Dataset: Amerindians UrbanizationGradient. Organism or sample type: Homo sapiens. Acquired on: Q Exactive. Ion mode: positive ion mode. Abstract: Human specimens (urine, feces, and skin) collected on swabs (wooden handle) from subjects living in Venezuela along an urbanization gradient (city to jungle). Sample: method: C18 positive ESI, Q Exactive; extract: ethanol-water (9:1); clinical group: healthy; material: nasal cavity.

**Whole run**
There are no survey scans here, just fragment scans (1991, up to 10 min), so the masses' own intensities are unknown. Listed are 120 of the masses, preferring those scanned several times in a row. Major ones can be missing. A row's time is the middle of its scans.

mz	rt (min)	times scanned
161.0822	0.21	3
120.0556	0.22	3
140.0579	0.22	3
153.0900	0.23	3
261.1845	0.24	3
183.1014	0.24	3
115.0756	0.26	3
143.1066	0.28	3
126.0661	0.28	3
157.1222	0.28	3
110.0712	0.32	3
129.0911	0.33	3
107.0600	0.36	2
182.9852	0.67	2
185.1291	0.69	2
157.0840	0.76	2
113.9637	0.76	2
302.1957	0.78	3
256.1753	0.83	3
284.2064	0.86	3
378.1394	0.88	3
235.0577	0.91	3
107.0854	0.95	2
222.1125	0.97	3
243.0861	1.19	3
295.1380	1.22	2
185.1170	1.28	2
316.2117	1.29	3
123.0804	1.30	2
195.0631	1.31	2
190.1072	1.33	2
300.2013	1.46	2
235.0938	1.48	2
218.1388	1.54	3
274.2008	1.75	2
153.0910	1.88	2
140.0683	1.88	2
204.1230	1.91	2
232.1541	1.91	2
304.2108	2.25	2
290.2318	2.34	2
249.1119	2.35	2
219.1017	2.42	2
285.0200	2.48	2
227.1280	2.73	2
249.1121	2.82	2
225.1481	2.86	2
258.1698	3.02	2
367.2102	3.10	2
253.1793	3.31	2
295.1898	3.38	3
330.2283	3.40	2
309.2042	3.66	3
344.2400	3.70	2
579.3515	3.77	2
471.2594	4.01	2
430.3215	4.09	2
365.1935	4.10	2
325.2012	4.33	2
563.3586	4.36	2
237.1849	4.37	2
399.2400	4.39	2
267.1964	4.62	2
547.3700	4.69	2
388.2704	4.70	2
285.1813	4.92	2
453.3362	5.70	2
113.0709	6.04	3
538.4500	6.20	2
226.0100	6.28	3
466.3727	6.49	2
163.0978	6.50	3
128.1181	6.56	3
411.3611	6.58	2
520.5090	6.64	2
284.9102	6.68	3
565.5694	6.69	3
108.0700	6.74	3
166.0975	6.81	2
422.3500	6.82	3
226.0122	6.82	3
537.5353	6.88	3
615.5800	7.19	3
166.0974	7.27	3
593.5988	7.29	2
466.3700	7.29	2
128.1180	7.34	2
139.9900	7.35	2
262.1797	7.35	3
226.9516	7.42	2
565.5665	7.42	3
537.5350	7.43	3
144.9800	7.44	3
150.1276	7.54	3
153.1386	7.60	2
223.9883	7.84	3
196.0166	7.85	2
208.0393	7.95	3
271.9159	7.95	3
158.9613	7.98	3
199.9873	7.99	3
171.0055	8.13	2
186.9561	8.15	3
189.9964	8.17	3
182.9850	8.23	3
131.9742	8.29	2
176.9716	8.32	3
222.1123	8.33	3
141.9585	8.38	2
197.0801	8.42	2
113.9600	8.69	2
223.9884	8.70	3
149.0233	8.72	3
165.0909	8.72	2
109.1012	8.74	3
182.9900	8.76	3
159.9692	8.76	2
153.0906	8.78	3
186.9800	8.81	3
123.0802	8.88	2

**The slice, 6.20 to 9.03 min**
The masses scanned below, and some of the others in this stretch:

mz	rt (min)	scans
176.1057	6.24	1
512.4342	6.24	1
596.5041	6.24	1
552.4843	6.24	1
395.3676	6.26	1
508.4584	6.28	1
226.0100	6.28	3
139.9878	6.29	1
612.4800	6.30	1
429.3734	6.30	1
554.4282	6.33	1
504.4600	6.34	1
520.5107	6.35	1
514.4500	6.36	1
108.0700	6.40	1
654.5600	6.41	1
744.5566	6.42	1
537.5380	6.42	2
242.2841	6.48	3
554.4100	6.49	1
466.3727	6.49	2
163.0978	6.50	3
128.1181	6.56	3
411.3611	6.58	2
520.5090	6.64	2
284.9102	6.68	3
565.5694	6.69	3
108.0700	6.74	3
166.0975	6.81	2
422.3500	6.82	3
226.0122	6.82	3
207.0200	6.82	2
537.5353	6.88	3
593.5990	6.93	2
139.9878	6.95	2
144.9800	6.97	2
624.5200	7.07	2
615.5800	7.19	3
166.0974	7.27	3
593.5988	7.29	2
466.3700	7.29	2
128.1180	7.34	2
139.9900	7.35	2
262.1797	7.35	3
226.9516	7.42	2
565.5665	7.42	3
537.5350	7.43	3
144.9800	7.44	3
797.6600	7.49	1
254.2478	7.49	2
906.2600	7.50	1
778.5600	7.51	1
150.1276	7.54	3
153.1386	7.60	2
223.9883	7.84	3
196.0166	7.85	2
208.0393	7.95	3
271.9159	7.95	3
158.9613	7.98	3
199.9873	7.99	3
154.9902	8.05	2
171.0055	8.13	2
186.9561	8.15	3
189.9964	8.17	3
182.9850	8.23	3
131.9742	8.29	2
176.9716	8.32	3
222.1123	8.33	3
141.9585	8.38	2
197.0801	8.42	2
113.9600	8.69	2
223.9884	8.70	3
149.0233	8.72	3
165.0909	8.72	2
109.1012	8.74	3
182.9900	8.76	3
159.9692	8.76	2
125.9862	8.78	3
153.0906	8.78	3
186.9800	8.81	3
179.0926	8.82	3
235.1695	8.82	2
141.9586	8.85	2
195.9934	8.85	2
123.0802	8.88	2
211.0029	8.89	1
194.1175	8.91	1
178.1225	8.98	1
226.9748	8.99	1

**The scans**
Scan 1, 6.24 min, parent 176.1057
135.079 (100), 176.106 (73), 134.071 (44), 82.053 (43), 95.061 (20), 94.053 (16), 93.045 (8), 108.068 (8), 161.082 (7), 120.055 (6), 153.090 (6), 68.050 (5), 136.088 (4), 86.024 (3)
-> Best ion formula, uncertain: C9H15NNaO+. This ion alone may not settle the call.

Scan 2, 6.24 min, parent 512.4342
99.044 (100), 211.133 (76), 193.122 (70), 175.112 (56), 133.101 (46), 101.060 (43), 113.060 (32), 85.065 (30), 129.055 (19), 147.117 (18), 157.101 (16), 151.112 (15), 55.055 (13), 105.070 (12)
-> Ion C30H58NO5+, likely [M+NH4]+ of C30H54O5; structure open.
Peaks: 55.055: C4H7+ | 85.065: C5H9O+ | 99.044: C5H7O2+ | 101.060: C5H9O2+ | 105.070: C8H9+ | 113.060: C6H9O2+ | 129.055: C6H9O3+ | 147.117: C11H15+ | 151.112: C10H15O+ | 157.101: C12H13+ | 175.112: C12H15O+ | 193.122: C12H17O2+ | 211.133: C12H19O3+

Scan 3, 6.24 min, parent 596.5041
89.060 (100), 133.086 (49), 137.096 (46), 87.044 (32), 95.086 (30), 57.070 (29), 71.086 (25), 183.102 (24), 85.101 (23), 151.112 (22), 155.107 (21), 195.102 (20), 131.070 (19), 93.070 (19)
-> Fragments with one fitting formula: 155.107 C9H15O2+, 151.112 C10H15O+, 137.096 C9H13O+, 95.086 C7H11+, 93.070 C7H9+, 89.060 C4H9O2+, 87.044 C4H7O2+, 85.101 C6H13+, 71.086 C5H11+, 57.070 C4H9+. Formula: undetermined. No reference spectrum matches.

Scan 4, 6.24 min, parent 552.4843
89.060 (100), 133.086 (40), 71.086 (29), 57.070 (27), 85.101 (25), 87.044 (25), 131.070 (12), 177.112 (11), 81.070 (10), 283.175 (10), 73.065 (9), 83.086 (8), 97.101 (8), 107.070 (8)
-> Ion C30H66NO7+, likely [M+NH4]+ of C30H62O7; structure open.
Peaks: 57.070: C4H9+ | 71.086: C5H11+ | 73.065: C4H9O+ | 81.070: C6H9+ | 83.086: C6H11+ | 85.101: C6H13+ | 87.044: C4H7O2+ | 97.101: C7H13+ | 107.070: C4H11O3+ | 131.070: C6H11O3+ | 283.175: C12H27O7+
Ranked candidates for C30H62O7 [M+NH4]+: CCCCCCCCCCCCCCCCCCOCCOCCOCCOCCOCCOCCO (0.38) | other (0.62)

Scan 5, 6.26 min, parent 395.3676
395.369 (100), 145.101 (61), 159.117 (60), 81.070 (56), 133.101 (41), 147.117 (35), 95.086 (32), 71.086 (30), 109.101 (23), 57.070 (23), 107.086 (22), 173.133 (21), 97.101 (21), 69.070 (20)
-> Ion C29H47+, likely [M+H-2H2O]+ of C29H50O2; structure open. Likely class: Steroids and steroid derivatives.
Peaks: 57.070: C4H9+ | 69.070: C5H9+ | 71.086: C5H11+ | 81.070: C6H9+ | 95.086: C7H11+ | 97.101: C7H13+ | 107.086: C8H11+ | 109.101: C8H13+ | 145.101: C11H13+ | 147.117: C11H15+ | 159.117: C12H15+ | 173.133: C13H17+ | 395.369: C29H47+ (precursor)

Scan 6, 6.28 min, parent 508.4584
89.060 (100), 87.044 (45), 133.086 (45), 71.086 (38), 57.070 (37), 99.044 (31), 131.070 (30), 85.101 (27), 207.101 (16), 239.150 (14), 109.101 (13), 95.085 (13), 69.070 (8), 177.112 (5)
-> Best ion formula, uncertain: C28H62NO6+.
Peaks: 57.070: C4H9+ | 69.070: C5H9+ | 71.086: C5H11+ | 85.101: C6H13+ | 87.044: C4H7O2+ | 95.085: C7H11+ | 99.044: C5H7O2+ | 109.101: C8H13+ | 131.070: C6H11O3+ | 239.150: C10H23O6+
Ranked candidates for C28H58O6 [M+NH4]+: 2-[2-[2-[2-(2-octadecoxyethoxy)ethoxy]ethoxy]ethoxy]ethanol, CCCCCCCCCCCCCCCCCCOCCOCCOCCOCCOCCO (0.28) | other (0.72)

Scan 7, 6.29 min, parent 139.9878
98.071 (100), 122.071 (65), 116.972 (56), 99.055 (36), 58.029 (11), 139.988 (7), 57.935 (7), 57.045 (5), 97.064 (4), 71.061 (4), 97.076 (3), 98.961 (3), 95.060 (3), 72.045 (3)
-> Formula: undetermined. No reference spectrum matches.

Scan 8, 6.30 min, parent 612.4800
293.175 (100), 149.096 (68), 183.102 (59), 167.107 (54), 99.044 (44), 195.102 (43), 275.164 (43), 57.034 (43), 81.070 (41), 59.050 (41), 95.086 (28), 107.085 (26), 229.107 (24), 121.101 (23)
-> Best ion formula, uncertain: C35H66NO7+.
Peaks: 57.034: C3H5O+ | 59.050: C3H7O+ | 81.070: C6H9+ | 95.086: C7H11+ | 99.044: C5H7O2+ | 107.085: C8H11+ | 149.096: C10H13O+ | 167.107: C10H15O2+ | 183.102: C10H15O3+ | 195.102: C11H15O3+ | 229.107: C11H17O5+ | 275.164: C17H23O3+ | 293.175: C17H25O4+

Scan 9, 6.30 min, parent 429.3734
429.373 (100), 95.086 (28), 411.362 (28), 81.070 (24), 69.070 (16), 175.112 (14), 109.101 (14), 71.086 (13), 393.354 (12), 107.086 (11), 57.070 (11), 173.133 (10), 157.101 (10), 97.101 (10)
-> [M+H]+ of C29H48O2; a weak lead is CCC(CCC(C)C1CCC2C3C(=O)C=C4CC(O)CCC4(C)C3CCC12C)C(C)C or something close to it. Likely class: Steroids and steroid derivatives.
Peaks: 57.070: C4H9+ | 69.070: C5H9+ | 71.086: C5H11+ | 81.070: C6H9+ | 95.086: C7H11+ | 97.101: C7H13+ | 107.086: C8H11+ | 109.101: C8H13+ | 157.101: C12H13+ | 173.133: C13H17+ | 175.112: C12H15O+ | 393.354: C29H45+ loss of 2 H2O | 411.362: C29H47O+ loss of H2O | 429.373: C29H49O2+ (precursor)
Ranked candidates for C29H48O2 [M+H]+: CCC(CCC(C)C1CCC2C3C(=O)C=C4CC(O)CCC4(C)C3CCC12C)C(C)C (0.40) | Stigmastane-3,6-dione, CCC(CCC(C)C1CCC2C3CC(=O)C4CC(=O)CCC4(C)C3CCC12C)C(C)C (0.08) | CCC(CCC(C)C1CCC2C3C(C=O)=C4CC(O)CCC4(C)C3CCC12C)C(C)C (0.04) | CCC(CCC(C)C1CCC2C3C(=O)C(=O)C4CCCCC4(C)C3CCC12C)C(C)C (0.03) | other (0.45)

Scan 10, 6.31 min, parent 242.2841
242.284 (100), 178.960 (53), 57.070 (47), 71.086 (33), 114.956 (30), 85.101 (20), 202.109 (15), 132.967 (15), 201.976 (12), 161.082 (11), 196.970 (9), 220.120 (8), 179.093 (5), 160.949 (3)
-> Ion formula C16H36N+; adduct and structure open.

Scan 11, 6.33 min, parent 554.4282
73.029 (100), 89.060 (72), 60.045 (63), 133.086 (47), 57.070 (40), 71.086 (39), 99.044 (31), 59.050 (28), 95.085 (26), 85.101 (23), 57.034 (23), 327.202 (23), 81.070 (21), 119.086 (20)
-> Best ion formula, uncertain: C28H60NO9+. This scan alone may not settle the call.
Peaks: 57.034: C3H5O+ | 57.070: C4H9+ | 59.050: C3H7O+ | 71.086: C5H11+ | 73.029: C3H5O2+ | 81.070: C6H9+ | 85.101: C6H13+ | 89.060: C4H9O2+ | 95.085: C7H11+ | 99.044: C5H7O2+ | 119.086: C9H11+ | 327.202: C14H31O8+

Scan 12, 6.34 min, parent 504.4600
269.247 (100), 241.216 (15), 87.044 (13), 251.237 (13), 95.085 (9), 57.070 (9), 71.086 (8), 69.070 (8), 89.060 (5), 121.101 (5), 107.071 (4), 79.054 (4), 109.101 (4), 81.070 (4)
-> Fragments with one fitting formula: 95.085 C7H11+, 87.044 C4H7O2+, 71.086 C5H11+, 69.070 C5H9+, 57.070 C4H9+. Ranked ion formulas (unconfirmed): C29H62NO5+ 0.46. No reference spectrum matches.

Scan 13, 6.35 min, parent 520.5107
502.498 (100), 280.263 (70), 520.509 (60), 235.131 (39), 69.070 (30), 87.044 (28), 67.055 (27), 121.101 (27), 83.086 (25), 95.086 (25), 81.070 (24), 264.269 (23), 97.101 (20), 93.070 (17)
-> Ion C34H66NO2+, likely [M+H-H2O]+ of C34H67NO3; structure open.
Peaks: 67.055: C5H7+ | 69.070: C5H9+ | 81.070: C6H9+ | 83.086: C6H11+ | 87.044: C4H7O2+ | 93.070: C7H9+ | 95.086: C7H11+ | 97.101: C7H13+ | 264.269: C18H34N+ | 280.263: C18H34NO+ | 502.498: C34H64NO+ loss of H2O | 520.509: C34H66NO2+ (precursor)

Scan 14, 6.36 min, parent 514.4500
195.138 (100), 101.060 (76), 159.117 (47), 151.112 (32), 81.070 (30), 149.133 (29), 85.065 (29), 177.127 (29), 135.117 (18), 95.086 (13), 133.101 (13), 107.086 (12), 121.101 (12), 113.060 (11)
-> Fragments with one fitting formula: 159.117 C12H15+, 149.133 C11H17+, 135.117 C10H15+, 113.060 C6H9O2+, 107.086 C8H11+, 95.086 C7H11+, 85.065 C5H9O+, 81.070 C6H9+. Formula: undetermined. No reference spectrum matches.

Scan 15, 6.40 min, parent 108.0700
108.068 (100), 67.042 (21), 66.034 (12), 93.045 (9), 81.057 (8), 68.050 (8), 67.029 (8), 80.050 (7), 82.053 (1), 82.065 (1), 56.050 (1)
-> Fragments with one fitting formula: 93.045 C5H5N2+, 80.050 C5H6N+, 68.050 C4H6N+, 67.029 C3H3N2+, 66.034 C4H4N+. Formula: undetermined. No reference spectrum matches.

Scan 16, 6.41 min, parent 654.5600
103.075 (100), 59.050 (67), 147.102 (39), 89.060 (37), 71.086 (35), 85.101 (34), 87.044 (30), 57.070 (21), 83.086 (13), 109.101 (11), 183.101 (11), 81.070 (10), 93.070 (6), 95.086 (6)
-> Fragments with one fitting formula: 109.101 C8H13+, 95.086 C7H11+, 93.070 C7H9+, 89.060 C4H9O2+, 87.044 C4H7O2+, 85.101 C6H13+, 83.086 C6H11+, 81.070 C6H9+, 71.086 C5H11+, 59.050 C3H7O+, 57.070 C4H9+. Formula: undetermined. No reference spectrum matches.

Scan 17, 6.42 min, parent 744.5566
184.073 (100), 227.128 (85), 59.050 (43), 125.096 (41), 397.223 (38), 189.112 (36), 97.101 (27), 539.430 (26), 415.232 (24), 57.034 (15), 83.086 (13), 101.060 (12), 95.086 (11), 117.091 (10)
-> The ion is best explained as C41H79NO8P+.
Peaks: 57.034: C3H5O+ | 59.050: C3H7O+ | 83.086: C6H11+ | 95.086: C7H11+ | 97.101: C7H13+ | 101.060: C5H9O2+ | 117.091: C6H13O2+ | 184.073: C5H15NO4P+ | 189.112: C9H17O4+ | 227.128: C12H19O4+

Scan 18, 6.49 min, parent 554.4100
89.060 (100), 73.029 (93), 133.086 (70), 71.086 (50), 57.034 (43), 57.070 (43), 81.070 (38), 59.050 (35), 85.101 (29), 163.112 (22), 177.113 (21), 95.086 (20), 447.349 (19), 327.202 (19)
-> Fragments with one fitting formula: 95.086 C7H11+, 89.060 C4H9O2+, 85.101 C6H13+, 81.070 C6H9+, 73.029 C3H5O2+, 71.086 C5H11+, 59.050 C3H7O+, 57.070 C4H9+, 57.034 C3H5O+. Formula: undetermined. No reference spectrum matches.

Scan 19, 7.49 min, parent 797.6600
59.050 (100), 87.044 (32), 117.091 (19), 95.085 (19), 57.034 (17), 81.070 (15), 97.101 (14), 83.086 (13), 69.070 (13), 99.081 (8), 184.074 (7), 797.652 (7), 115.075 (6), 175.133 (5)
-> Fragments with one fitting formula: 99.081 C6H11O+, 97.101 C7H13+, 95.085 C7H11+, 87.044 C4H7O2+, 83.086 C6H11+, 81.070 C6H9+, 69.070 C5H9+, 59.050 C3H7O+, 57.034 C3H5O+. Formula: undetermined. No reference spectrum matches.

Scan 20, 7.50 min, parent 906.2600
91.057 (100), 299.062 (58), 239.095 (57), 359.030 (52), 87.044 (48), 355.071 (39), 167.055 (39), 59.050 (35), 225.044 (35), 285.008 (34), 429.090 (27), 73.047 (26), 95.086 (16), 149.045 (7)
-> Likely siloxane background ion.

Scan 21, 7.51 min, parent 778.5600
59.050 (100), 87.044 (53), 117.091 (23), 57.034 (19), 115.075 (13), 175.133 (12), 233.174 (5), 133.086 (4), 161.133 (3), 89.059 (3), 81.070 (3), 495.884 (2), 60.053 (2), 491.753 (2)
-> Fragments with one fitting formula: 87.044 C4H7O2+, 59.050 C3H7O+, 57.034 C3H5O+. Formula: undetermined. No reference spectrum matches.

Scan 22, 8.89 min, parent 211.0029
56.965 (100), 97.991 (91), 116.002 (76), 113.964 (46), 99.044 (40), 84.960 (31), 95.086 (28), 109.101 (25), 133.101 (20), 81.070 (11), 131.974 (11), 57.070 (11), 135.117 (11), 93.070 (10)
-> Formula: undetermined. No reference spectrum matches.

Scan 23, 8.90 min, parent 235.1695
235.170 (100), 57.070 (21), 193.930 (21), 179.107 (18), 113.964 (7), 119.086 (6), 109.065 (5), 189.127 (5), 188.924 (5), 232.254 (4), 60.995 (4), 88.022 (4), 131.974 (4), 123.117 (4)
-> [M+H]+ of C15H22O2; a weak lead is 3,5-Ditert-butyl-4-hydroxybenzaldehyde, CC(C)(C)c1cc(C=O)cc(C(C)(C)C)c1O or something close to it.
Peaks: 57.070: C4H9+ | 109.065: C7H9O+ | 119.086: C9H11+ | 123.117: C9H15+ | 179.107: C11H15O2+ loss of C4H8 | 189.127: C13H17O+ loss of C2H6O | 235.170: C15H23O2+ (precursor)
Ranked candidates for C15H22O2 [M+H]+: 3,5-Ditert-butyl-4-hydroxybenzaldehyde, CC(C)(C)c1cc(C=O)cc(C(C)(C)C)c1O (0.39) | 3,5-Di-tert-butylsalicylaldehyde, CC(C)(C)c1cc(C=O)c(O)c(C(C)(C)C)c1 (0.14) | other (0.47)

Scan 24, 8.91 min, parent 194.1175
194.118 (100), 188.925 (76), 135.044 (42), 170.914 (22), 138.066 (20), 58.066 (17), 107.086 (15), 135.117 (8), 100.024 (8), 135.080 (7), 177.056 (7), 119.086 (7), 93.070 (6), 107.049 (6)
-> Ion formula C11H16NO2+; adduct and structure open.

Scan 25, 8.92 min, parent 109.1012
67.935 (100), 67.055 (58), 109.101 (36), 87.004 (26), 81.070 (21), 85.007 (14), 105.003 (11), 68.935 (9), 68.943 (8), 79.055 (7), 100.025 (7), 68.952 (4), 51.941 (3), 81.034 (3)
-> Ion formula C8H13+; adduct and structure open. Much of the strong signal is not assigned to this ion.

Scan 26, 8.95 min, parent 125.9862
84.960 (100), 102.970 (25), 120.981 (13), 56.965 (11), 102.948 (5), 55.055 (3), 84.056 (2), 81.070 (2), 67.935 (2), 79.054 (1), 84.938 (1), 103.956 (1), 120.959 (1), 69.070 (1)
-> Probably not a sample metabolite as such: calcium adduct ion, CaC3H4NO2+.

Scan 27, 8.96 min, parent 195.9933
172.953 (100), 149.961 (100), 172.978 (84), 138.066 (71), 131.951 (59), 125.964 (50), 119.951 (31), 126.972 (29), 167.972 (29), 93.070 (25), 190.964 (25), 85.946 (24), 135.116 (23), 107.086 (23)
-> Likely inorganic or metal-containing ion.

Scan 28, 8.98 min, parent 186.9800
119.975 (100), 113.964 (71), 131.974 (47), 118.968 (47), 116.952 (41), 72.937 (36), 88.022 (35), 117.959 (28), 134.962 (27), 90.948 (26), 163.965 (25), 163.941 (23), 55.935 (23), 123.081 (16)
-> Likely inorganic or metal-containing ion.

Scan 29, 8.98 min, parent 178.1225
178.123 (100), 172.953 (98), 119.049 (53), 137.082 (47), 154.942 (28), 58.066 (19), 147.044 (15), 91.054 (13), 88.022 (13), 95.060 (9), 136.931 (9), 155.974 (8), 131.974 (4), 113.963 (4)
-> Best ion formula, uncertain: C11H16NO+. This ion alone may not settle the call.

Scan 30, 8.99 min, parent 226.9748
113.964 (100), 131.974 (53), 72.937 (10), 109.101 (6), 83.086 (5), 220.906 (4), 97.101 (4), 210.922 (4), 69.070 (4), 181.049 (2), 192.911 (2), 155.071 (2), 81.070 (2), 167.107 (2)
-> Probably not a sample metabolite as such: iron adduct ion, FeC6H7N2O4+.

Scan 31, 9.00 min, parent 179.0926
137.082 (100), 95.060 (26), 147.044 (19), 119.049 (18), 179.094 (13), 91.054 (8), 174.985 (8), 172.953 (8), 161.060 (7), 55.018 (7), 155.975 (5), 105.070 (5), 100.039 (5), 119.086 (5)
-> Best ion formula, uncertain: C8H11N4O+. The call may need more than this one scan.
Peaks: 55.018: C3H3O+ | 95.060: C5H7N2+ loss of C3H4N2O | 137.082: C6H9N4+ loss of C2H2O | 179.094: C8H11N4O+ (precursor)

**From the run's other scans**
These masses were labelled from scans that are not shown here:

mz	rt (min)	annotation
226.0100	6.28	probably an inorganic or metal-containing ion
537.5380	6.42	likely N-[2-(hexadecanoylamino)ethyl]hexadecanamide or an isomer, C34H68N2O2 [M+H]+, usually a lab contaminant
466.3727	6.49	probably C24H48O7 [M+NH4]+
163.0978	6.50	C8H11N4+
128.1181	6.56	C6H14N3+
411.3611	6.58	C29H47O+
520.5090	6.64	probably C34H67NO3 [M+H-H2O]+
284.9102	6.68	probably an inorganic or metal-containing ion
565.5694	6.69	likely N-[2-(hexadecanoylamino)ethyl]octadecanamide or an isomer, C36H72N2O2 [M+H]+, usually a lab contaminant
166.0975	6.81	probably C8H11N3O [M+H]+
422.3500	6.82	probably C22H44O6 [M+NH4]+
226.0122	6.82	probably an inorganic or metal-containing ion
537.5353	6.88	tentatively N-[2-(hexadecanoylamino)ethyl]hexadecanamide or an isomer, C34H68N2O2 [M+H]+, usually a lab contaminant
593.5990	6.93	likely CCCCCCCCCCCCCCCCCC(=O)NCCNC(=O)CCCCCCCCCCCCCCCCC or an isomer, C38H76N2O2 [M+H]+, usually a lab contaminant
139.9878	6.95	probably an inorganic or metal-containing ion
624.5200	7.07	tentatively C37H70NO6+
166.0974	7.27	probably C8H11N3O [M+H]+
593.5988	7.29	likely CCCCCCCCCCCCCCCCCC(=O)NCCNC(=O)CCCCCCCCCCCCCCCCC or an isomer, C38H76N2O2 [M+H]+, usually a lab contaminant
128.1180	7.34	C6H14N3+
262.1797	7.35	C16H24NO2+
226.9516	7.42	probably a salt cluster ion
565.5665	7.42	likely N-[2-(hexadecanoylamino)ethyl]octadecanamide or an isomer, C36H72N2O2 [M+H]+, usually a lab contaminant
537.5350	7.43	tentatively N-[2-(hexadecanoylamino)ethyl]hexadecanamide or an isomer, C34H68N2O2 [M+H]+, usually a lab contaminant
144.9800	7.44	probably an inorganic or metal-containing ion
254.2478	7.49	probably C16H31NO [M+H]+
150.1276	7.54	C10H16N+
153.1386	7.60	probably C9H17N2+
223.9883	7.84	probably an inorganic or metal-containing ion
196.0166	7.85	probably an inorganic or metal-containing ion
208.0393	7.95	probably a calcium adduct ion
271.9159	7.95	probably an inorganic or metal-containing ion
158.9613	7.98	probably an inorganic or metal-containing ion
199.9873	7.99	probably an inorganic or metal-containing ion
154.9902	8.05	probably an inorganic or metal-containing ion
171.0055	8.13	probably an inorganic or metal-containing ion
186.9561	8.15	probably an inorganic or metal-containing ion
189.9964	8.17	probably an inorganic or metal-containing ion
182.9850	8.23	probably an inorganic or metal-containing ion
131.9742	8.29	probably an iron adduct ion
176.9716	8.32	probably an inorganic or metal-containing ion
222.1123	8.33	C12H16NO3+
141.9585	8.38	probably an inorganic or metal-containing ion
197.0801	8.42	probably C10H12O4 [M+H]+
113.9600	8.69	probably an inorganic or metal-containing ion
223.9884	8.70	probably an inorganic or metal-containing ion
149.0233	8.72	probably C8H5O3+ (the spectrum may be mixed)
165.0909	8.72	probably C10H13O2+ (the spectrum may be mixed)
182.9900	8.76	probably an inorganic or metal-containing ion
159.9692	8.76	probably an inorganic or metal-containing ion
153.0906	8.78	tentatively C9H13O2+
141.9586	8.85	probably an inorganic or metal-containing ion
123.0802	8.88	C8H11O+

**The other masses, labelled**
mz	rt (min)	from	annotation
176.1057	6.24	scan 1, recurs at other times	tentatively C9H15NNaO+ (perhaps background, or a peak's tail)
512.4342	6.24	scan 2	probably C30H54O5 [M+NH4]+
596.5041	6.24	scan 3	unlabelled
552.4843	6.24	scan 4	probably C30H62O7 [M+NH4]+
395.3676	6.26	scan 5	probably C29H50O2 [M+H-2H2O]+
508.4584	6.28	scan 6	tentatively C28H62NO6+
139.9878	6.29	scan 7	unlabelled
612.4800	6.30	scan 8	tentatively C35H66NO7+
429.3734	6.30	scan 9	tentatively CCC(CCC(C)C1CCC2C3C(=O)C=C4CC(O)CCC4(C)C3CCC12C)C(C)C or an isomer, C29H48O2 [M+H]+
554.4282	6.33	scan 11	tentatively C28H60NO9+
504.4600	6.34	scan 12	unlabelled
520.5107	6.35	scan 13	probably C34H67NO3 [M+H-H2O]+
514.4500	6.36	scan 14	unlabelled
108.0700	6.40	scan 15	unlabelled
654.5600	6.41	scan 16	unlabelled
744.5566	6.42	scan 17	C41H79NO8P+
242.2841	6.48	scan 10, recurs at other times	probably C16H36N+ (perhaps background, or a peak's tail)
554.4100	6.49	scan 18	unlabelled
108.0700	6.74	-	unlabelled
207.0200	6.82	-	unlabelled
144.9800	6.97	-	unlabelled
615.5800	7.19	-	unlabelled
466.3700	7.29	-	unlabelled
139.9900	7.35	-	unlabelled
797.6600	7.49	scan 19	unlabelled
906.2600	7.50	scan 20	probably a siloxane background ion
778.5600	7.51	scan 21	unlabelled
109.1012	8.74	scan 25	probably C8H13+ (the spectrum may be mixed)
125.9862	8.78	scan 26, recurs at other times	probably a calcium adduct ion (perhaps background, or a peak's tail)
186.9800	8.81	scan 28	probably an inorganic or metal-containing ion
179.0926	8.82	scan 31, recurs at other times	tentatively C8H11N4O+ (perhaps background, or a peak's tail)
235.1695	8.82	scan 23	tentatively 3,5-Ditert-butyl-4-hydroxybenzaldehyde or an isomer, C15H22O2 [M+H]+, usually a lab contaminant
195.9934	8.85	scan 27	probably an inorganic or metal-containing ion
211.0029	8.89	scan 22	unlabelled
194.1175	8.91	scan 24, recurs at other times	probably C11H16NO2+ (perhaps background, or a peak's tail)
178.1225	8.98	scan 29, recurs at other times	tentatively C11H16NO+ (perhaps background, or a peak's tail)
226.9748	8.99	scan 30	probably an iron adduct ion